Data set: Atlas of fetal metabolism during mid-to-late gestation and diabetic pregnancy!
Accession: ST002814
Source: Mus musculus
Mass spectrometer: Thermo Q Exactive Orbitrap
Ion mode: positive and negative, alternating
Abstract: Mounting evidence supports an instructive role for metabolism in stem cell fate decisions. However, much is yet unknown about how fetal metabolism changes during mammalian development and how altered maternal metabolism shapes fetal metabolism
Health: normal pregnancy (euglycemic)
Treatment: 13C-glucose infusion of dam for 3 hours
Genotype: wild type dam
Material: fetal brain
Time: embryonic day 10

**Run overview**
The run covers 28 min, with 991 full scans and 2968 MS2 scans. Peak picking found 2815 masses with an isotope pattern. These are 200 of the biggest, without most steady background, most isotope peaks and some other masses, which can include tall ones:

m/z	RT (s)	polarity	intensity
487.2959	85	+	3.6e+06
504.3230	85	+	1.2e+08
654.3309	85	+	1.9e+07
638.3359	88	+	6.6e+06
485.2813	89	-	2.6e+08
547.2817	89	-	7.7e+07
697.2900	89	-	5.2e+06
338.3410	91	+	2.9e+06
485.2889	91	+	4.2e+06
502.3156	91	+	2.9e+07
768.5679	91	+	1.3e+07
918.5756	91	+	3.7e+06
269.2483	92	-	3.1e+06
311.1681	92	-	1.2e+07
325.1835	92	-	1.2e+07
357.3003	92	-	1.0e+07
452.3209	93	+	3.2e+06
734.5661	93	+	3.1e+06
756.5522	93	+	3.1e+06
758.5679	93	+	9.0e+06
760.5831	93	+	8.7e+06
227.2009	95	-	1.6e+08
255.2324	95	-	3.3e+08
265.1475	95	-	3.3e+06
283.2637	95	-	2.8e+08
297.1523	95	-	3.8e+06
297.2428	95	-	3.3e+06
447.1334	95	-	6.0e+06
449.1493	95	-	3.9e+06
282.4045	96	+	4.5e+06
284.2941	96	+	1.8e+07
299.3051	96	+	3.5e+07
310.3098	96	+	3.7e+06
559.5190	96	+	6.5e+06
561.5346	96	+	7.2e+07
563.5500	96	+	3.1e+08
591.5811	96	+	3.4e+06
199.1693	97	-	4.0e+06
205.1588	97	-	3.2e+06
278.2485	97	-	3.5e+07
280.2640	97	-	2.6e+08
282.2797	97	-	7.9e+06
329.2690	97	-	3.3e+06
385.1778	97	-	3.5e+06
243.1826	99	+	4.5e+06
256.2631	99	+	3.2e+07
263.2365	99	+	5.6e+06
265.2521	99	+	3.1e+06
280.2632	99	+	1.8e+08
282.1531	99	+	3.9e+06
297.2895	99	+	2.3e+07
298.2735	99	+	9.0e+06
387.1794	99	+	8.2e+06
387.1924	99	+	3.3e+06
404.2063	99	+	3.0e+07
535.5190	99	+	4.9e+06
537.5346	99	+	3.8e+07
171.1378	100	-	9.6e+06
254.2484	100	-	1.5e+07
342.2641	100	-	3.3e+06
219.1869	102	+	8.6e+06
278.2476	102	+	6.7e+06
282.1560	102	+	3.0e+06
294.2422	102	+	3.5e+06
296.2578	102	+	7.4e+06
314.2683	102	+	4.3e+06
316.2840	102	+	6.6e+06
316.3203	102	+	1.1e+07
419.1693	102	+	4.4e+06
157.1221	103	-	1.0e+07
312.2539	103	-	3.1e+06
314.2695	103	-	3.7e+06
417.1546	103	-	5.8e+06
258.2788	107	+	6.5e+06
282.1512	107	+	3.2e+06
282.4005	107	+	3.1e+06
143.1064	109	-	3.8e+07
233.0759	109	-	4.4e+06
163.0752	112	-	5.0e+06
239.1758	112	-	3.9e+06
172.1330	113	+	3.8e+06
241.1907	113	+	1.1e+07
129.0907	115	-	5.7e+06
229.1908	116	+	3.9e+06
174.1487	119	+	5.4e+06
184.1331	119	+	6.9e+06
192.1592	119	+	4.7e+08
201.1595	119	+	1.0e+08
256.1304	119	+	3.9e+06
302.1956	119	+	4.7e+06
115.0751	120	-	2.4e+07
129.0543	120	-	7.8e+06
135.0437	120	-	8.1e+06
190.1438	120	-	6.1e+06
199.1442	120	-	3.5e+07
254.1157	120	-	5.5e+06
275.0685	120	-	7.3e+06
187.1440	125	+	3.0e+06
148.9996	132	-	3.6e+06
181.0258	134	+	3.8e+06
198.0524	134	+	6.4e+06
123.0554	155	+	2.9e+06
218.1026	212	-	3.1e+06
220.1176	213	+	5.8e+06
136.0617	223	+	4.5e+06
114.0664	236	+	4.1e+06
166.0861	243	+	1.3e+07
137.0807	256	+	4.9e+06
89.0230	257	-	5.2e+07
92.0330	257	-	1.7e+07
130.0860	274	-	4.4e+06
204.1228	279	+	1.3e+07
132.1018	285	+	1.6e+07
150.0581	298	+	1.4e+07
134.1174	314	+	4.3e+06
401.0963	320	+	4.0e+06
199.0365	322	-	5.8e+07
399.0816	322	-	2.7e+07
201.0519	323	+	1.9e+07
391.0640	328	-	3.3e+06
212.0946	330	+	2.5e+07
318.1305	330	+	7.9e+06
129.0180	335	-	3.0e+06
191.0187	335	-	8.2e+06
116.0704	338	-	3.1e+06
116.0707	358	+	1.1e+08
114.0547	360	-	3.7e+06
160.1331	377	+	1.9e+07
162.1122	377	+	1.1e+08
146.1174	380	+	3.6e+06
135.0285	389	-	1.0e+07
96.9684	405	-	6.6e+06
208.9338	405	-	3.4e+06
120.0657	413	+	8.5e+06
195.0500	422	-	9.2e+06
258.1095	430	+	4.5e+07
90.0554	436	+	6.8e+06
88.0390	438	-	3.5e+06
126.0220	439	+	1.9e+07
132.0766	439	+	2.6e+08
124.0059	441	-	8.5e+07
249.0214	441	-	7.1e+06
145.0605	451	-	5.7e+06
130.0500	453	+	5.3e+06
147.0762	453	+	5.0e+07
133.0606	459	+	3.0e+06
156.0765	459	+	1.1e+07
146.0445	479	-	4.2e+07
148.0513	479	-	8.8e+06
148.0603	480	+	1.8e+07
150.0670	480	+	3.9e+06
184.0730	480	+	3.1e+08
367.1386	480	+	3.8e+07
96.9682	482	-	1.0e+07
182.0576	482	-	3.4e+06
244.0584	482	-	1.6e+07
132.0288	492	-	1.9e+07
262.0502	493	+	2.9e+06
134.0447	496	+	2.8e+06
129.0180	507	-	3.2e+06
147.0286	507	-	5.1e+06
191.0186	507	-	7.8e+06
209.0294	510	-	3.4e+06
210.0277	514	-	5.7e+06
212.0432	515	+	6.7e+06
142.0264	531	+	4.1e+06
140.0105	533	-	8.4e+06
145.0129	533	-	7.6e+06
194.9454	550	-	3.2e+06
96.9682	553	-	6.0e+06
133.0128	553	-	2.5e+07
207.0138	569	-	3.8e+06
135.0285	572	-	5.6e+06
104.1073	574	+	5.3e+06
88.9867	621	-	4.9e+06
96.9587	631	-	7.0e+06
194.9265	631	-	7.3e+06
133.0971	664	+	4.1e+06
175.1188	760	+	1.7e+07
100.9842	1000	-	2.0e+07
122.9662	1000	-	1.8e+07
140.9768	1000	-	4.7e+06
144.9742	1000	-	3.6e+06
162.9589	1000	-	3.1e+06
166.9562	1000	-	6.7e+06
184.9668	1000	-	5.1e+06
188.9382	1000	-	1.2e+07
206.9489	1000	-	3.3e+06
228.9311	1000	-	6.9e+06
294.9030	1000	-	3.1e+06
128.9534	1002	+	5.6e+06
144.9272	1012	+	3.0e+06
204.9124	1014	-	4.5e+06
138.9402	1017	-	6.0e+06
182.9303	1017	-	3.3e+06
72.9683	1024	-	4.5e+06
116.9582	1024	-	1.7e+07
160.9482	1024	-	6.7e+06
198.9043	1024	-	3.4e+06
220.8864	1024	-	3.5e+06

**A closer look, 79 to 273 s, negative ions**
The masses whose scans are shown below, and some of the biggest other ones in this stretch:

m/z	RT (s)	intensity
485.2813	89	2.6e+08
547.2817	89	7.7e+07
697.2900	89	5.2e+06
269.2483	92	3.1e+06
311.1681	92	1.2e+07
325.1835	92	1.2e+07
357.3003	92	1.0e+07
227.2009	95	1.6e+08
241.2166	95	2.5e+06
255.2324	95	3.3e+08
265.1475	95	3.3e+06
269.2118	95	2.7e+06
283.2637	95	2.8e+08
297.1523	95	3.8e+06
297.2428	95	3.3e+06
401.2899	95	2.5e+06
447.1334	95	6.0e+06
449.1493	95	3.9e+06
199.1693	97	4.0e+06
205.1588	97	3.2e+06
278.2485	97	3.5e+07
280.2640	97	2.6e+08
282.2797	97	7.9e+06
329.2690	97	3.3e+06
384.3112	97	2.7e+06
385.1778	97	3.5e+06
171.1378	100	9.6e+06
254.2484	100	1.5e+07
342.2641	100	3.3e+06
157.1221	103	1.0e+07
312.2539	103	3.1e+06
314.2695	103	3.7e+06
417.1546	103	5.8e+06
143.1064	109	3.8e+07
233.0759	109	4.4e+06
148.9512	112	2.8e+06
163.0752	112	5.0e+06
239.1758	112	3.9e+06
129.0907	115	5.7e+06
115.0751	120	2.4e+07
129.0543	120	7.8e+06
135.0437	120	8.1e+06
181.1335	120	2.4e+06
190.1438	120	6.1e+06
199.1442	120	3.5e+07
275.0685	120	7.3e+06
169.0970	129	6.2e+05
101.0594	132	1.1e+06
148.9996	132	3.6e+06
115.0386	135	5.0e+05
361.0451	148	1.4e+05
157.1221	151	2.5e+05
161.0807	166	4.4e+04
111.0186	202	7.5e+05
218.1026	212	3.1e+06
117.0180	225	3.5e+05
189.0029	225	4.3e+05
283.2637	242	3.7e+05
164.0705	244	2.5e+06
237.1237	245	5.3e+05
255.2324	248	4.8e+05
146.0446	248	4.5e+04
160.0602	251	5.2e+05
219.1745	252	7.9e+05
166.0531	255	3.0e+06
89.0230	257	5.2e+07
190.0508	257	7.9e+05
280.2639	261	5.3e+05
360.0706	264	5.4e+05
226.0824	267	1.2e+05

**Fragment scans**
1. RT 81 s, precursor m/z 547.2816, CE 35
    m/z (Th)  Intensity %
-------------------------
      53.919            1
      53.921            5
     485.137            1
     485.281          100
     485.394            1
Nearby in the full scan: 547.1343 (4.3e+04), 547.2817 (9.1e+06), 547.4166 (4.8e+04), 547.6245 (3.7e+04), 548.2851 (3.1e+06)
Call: Candidate ion formulas, none certain: C30H44O7P-, score 0.59. The first would be C30H45O7P as [M-H]-. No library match.

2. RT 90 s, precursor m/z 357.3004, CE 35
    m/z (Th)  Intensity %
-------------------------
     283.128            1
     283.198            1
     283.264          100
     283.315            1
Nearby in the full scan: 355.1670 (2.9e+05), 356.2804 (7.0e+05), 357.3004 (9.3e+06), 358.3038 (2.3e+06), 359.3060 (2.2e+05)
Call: Composition C21H41O4-; not identified further.
Peak assignments:
283.264 C18H35O2-

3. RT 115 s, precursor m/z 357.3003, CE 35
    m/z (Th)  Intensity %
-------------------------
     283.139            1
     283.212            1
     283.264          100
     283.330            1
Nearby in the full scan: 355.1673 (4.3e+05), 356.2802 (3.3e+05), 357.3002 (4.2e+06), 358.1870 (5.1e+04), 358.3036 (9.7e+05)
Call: Composition C21H41O4-; not identified further.
Peak assignments:
283.264 C18H35O2-

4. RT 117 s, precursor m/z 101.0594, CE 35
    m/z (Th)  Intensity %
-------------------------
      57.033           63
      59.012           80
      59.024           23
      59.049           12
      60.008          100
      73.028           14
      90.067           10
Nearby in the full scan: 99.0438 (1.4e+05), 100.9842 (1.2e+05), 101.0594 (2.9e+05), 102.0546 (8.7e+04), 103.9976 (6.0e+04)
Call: Mass differences fit C2H4 to 73.028, C2H2O to 59.049, C3H6 to 59.012. No formula scored well. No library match.

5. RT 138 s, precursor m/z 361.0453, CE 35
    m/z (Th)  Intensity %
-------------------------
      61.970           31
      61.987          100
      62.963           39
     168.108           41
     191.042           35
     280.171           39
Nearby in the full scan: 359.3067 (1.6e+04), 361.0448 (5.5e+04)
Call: Likely inorganic or metal-containing ion. This scan alone may not settle the call.

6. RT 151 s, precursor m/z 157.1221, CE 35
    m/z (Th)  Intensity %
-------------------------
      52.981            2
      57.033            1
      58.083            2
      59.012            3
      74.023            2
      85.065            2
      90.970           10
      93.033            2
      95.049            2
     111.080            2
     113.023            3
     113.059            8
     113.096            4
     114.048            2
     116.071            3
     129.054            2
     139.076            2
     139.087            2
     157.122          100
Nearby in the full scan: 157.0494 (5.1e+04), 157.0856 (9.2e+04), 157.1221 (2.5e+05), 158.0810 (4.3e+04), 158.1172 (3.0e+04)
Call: Ion formula probably C9H17O2-. The call may need more than this one scan.

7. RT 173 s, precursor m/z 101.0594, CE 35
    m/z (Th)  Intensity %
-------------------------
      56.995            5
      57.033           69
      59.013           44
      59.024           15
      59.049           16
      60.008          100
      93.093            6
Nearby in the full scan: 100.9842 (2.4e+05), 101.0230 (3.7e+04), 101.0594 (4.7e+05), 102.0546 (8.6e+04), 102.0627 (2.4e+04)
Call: Mass differences fit C2H2O to 59.049, C3H6 to 59.013. No formula scored well. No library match.

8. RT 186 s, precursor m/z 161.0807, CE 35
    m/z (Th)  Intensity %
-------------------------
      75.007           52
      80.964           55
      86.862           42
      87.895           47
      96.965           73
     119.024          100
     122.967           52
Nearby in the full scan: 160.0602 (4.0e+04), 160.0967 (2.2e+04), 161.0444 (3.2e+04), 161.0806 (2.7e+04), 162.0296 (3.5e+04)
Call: Ion formula probably C7H13O4-. Another ion of the same compound would help confirm this. Much of the strong signal is not assigned to this ion. The spectrum may be mixed.

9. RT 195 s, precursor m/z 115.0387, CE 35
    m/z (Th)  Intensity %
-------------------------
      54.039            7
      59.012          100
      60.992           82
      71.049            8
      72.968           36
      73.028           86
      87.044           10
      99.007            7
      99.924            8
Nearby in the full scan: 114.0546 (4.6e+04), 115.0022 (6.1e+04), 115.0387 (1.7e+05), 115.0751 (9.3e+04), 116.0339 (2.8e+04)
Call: Mass differences fit C2H2O to 73.028. No formula scored well. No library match. The spectrum may be mixed.

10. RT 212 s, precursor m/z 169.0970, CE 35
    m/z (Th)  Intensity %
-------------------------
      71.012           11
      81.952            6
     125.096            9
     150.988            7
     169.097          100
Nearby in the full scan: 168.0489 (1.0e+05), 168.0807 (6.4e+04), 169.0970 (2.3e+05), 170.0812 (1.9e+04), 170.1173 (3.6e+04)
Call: Ion formula probably C8H13N2O2-. The call may need more than this one scan.

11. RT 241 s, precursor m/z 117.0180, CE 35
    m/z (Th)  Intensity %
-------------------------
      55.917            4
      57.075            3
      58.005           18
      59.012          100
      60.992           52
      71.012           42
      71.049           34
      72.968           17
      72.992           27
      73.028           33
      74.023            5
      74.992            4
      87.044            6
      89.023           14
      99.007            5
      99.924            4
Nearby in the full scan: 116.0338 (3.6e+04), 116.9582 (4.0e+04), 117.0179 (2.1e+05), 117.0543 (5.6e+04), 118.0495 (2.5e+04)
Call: Mass differences fit CO to 89.023, CO2 to 73.028, CH2O2 to 71.012. No formula scored well. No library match.

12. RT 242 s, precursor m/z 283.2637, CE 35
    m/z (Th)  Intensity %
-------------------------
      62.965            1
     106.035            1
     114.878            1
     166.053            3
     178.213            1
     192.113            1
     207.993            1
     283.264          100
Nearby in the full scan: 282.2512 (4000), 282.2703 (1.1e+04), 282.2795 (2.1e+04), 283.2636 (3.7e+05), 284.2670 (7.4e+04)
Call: Ion formula probably C18H35O2-.

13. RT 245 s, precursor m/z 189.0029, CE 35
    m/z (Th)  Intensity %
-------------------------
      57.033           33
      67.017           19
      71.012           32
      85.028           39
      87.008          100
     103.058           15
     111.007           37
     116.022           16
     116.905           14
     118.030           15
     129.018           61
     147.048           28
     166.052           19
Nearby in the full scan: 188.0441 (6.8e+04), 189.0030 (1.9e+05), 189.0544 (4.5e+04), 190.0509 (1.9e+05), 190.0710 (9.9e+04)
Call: Likely formula C6H6O7 ([M-H]-, ion C6H5O7-).

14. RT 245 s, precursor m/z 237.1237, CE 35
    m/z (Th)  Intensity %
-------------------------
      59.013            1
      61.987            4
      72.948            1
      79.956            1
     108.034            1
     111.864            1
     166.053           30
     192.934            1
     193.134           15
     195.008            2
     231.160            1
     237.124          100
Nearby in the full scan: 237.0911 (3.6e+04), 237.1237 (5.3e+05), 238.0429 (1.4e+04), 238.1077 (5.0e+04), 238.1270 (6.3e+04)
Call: Ion formula probably C12H17N2O3-. This scan alone may not settle the call.

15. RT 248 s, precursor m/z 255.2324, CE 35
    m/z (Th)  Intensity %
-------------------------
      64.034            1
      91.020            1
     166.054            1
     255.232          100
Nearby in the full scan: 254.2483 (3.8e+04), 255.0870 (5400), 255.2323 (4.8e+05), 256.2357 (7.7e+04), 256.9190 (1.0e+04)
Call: Ion formula probably C16H31O2-.

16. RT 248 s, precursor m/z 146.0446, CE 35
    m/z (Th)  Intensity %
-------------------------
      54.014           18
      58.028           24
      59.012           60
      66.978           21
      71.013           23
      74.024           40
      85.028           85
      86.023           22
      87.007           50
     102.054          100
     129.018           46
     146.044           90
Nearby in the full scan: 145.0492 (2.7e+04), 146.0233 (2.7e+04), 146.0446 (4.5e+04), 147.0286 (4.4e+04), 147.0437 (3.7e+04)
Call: Mass differences fit NH3 to 129.018, CO2 to 102.054, C2H4O2 to 86.023, C2H5NO2 to 71.013. No formula scored well. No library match.

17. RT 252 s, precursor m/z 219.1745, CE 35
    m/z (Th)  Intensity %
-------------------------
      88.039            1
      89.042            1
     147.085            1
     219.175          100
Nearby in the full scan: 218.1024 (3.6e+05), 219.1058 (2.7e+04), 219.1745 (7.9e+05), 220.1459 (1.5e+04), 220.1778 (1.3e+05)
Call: Composition C15H23O-; not identified further. This scan alone may not settle the call.

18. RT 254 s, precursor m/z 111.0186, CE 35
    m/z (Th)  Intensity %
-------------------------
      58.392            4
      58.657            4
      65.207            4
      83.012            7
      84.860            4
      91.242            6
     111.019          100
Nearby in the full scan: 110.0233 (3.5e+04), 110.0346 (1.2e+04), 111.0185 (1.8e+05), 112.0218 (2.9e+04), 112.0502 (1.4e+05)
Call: Likely inorganic or metal-containing ion. This scan alone may not settle the call.

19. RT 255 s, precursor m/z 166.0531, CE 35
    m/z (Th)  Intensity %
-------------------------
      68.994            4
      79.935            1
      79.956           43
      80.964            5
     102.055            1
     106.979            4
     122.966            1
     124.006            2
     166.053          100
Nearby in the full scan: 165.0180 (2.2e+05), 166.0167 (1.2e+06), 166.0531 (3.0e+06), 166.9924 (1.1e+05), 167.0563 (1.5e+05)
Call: Likely inorganic or metal-containing ion. This scan alone may not settle the call.

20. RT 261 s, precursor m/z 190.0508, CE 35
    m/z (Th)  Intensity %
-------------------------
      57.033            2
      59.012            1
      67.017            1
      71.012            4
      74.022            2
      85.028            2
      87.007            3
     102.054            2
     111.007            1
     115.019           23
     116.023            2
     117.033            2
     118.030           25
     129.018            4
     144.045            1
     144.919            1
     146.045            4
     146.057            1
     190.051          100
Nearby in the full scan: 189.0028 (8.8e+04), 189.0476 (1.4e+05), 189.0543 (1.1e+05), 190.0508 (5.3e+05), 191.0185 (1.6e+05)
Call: Likely formula C10H9NO3 ([M-H]-, ion C10H8NO3-).
Peak assignments:
190.051 C10H8NO3- (precursor)
118.030 C7H4NO-

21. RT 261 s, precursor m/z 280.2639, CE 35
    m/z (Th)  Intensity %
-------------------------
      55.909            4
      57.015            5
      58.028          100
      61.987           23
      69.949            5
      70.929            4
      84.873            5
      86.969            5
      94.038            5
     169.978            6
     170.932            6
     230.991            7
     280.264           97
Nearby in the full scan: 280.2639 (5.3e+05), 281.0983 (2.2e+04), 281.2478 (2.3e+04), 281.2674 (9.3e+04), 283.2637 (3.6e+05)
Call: Ion formula probably C18H34NO-.

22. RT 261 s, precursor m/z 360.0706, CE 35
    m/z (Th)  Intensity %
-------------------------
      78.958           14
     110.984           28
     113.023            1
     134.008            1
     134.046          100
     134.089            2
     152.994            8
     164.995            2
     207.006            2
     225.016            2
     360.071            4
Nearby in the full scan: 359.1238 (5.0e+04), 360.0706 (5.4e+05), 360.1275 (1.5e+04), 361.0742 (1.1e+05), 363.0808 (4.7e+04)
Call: Likely COP(=O)(O)OCC1OC(n2cnc3c(N)ncnc32)C(O)C1O (C11H16N5O7P, [M-H]-).
Peak assignments:
360.071 C11H15N5O7P- (precursor)
134.046 C4H8NO4-
Possible structures for C11H16N5O7P [M-H]- (probability):
COP(=O)(O)OCC1OC(n2cnc3c(N)ncnc32)C(O)C1O, p=0.72
COP(=O)(O)OC1C(CO)OC(n2cnc3c(N)ncnc32)C1O, p=0.03
not listed, p=0.25

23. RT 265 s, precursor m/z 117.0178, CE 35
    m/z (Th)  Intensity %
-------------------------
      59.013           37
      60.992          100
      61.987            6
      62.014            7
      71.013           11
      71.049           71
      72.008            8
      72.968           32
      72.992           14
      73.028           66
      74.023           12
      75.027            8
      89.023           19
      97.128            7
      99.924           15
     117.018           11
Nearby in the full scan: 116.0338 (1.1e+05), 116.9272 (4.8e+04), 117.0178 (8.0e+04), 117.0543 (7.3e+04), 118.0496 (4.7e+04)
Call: Mass differences fit CO2 to 73.028. No formula scored well. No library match. The spectrum may be mixed.

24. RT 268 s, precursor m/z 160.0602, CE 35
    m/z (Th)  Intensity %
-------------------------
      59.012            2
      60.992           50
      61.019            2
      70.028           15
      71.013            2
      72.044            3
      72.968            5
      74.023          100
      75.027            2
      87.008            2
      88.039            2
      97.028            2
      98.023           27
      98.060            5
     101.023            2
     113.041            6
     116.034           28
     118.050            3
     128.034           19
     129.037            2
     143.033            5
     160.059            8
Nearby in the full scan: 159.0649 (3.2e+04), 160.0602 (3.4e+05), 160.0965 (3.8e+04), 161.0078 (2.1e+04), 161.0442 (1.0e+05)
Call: Likely N-acetyl-threonine, CC(=O)NC(C(=O)O)C(C)O (C6H11NO4, [M-H]-).

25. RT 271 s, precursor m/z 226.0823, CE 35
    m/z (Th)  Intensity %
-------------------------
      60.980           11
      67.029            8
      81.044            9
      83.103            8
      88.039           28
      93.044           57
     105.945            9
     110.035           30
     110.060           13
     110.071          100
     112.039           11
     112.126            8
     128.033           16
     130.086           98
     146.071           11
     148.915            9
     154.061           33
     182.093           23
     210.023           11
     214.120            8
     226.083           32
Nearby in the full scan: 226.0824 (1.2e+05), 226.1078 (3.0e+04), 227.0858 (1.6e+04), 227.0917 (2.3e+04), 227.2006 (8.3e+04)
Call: Likely formula C9H13N3O4 ([M-H]-, ion C9H12N3O4-).

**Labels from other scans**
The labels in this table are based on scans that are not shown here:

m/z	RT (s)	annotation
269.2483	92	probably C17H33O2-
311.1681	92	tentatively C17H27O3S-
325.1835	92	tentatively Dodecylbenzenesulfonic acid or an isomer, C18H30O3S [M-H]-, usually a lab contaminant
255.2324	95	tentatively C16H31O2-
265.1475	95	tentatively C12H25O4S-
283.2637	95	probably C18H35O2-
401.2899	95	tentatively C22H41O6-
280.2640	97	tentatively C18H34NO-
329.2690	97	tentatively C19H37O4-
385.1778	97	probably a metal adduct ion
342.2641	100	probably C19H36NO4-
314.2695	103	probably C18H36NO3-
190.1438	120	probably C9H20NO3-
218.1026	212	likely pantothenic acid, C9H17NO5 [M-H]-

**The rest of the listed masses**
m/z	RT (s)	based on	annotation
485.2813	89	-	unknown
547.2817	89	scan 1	unknown
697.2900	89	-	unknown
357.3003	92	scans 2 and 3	C21H41O4-
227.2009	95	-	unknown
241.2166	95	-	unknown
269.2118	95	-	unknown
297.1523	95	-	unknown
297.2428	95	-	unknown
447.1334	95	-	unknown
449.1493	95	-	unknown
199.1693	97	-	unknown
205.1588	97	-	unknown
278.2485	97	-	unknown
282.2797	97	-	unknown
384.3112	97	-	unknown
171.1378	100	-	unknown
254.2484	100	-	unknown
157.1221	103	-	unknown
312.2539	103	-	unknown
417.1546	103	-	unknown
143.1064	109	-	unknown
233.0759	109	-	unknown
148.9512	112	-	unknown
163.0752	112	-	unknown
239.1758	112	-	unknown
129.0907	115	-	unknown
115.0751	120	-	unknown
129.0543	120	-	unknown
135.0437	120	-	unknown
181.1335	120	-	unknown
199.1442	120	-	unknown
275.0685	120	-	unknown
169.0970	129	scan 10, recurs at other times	tentatively C8H13N2O2- (perhaps background, or a peak's tail)
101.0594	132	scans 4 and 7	unknown
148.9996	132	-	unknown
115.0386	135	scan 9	unknown
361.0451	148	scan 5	probably an inorganic or metal-containing ion
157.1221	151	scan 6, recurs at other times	tentatively C9H17O2- (perhaps background, or a peak's tail)
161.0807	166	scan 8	tentatively C7H13O4- (the spectrum may be mixed)
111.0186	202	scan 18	probably an inorganic or metal-containing ion
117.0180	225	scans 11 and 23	unknown
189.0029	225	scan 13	probably C6H6O7 [M-H]-
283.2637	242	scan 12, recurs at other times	tentatively C18H35O2- (perhaps background, or a peak's tail)
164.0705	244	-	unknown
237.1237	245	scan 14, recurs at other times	tentatively C12H17N2O3- (perhaps background, or a peak's tail)
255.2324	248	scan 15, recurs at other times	tentatively C16H31O2- (perhaps background, or a peak's tail)
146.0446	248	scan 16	unknown
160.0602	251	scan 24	likely N-acetyl-threonine, C6H11NO4 [M-H]-
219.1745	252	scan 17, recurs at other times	probably C15H23O- (perhaps background, or a peak's tail)
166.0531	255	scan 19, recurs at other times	probably an inorganic or metal-containing ion (perhaps background, or a peak's tail)
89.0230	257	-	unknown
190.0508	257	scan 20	probably C10H9NO3 [M-H]-
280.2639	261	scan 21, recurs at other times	tentatively C18H34NO- (perhaps background, or a peak's tail)
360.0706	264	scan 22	likely COP(=O)(O)OCC1OC(n2cnc3c(N)ncnc32)C(O)C1O, C11H16N5O7P [M-H]-
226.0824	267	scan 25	probably C9H13N3O4 [M-H]-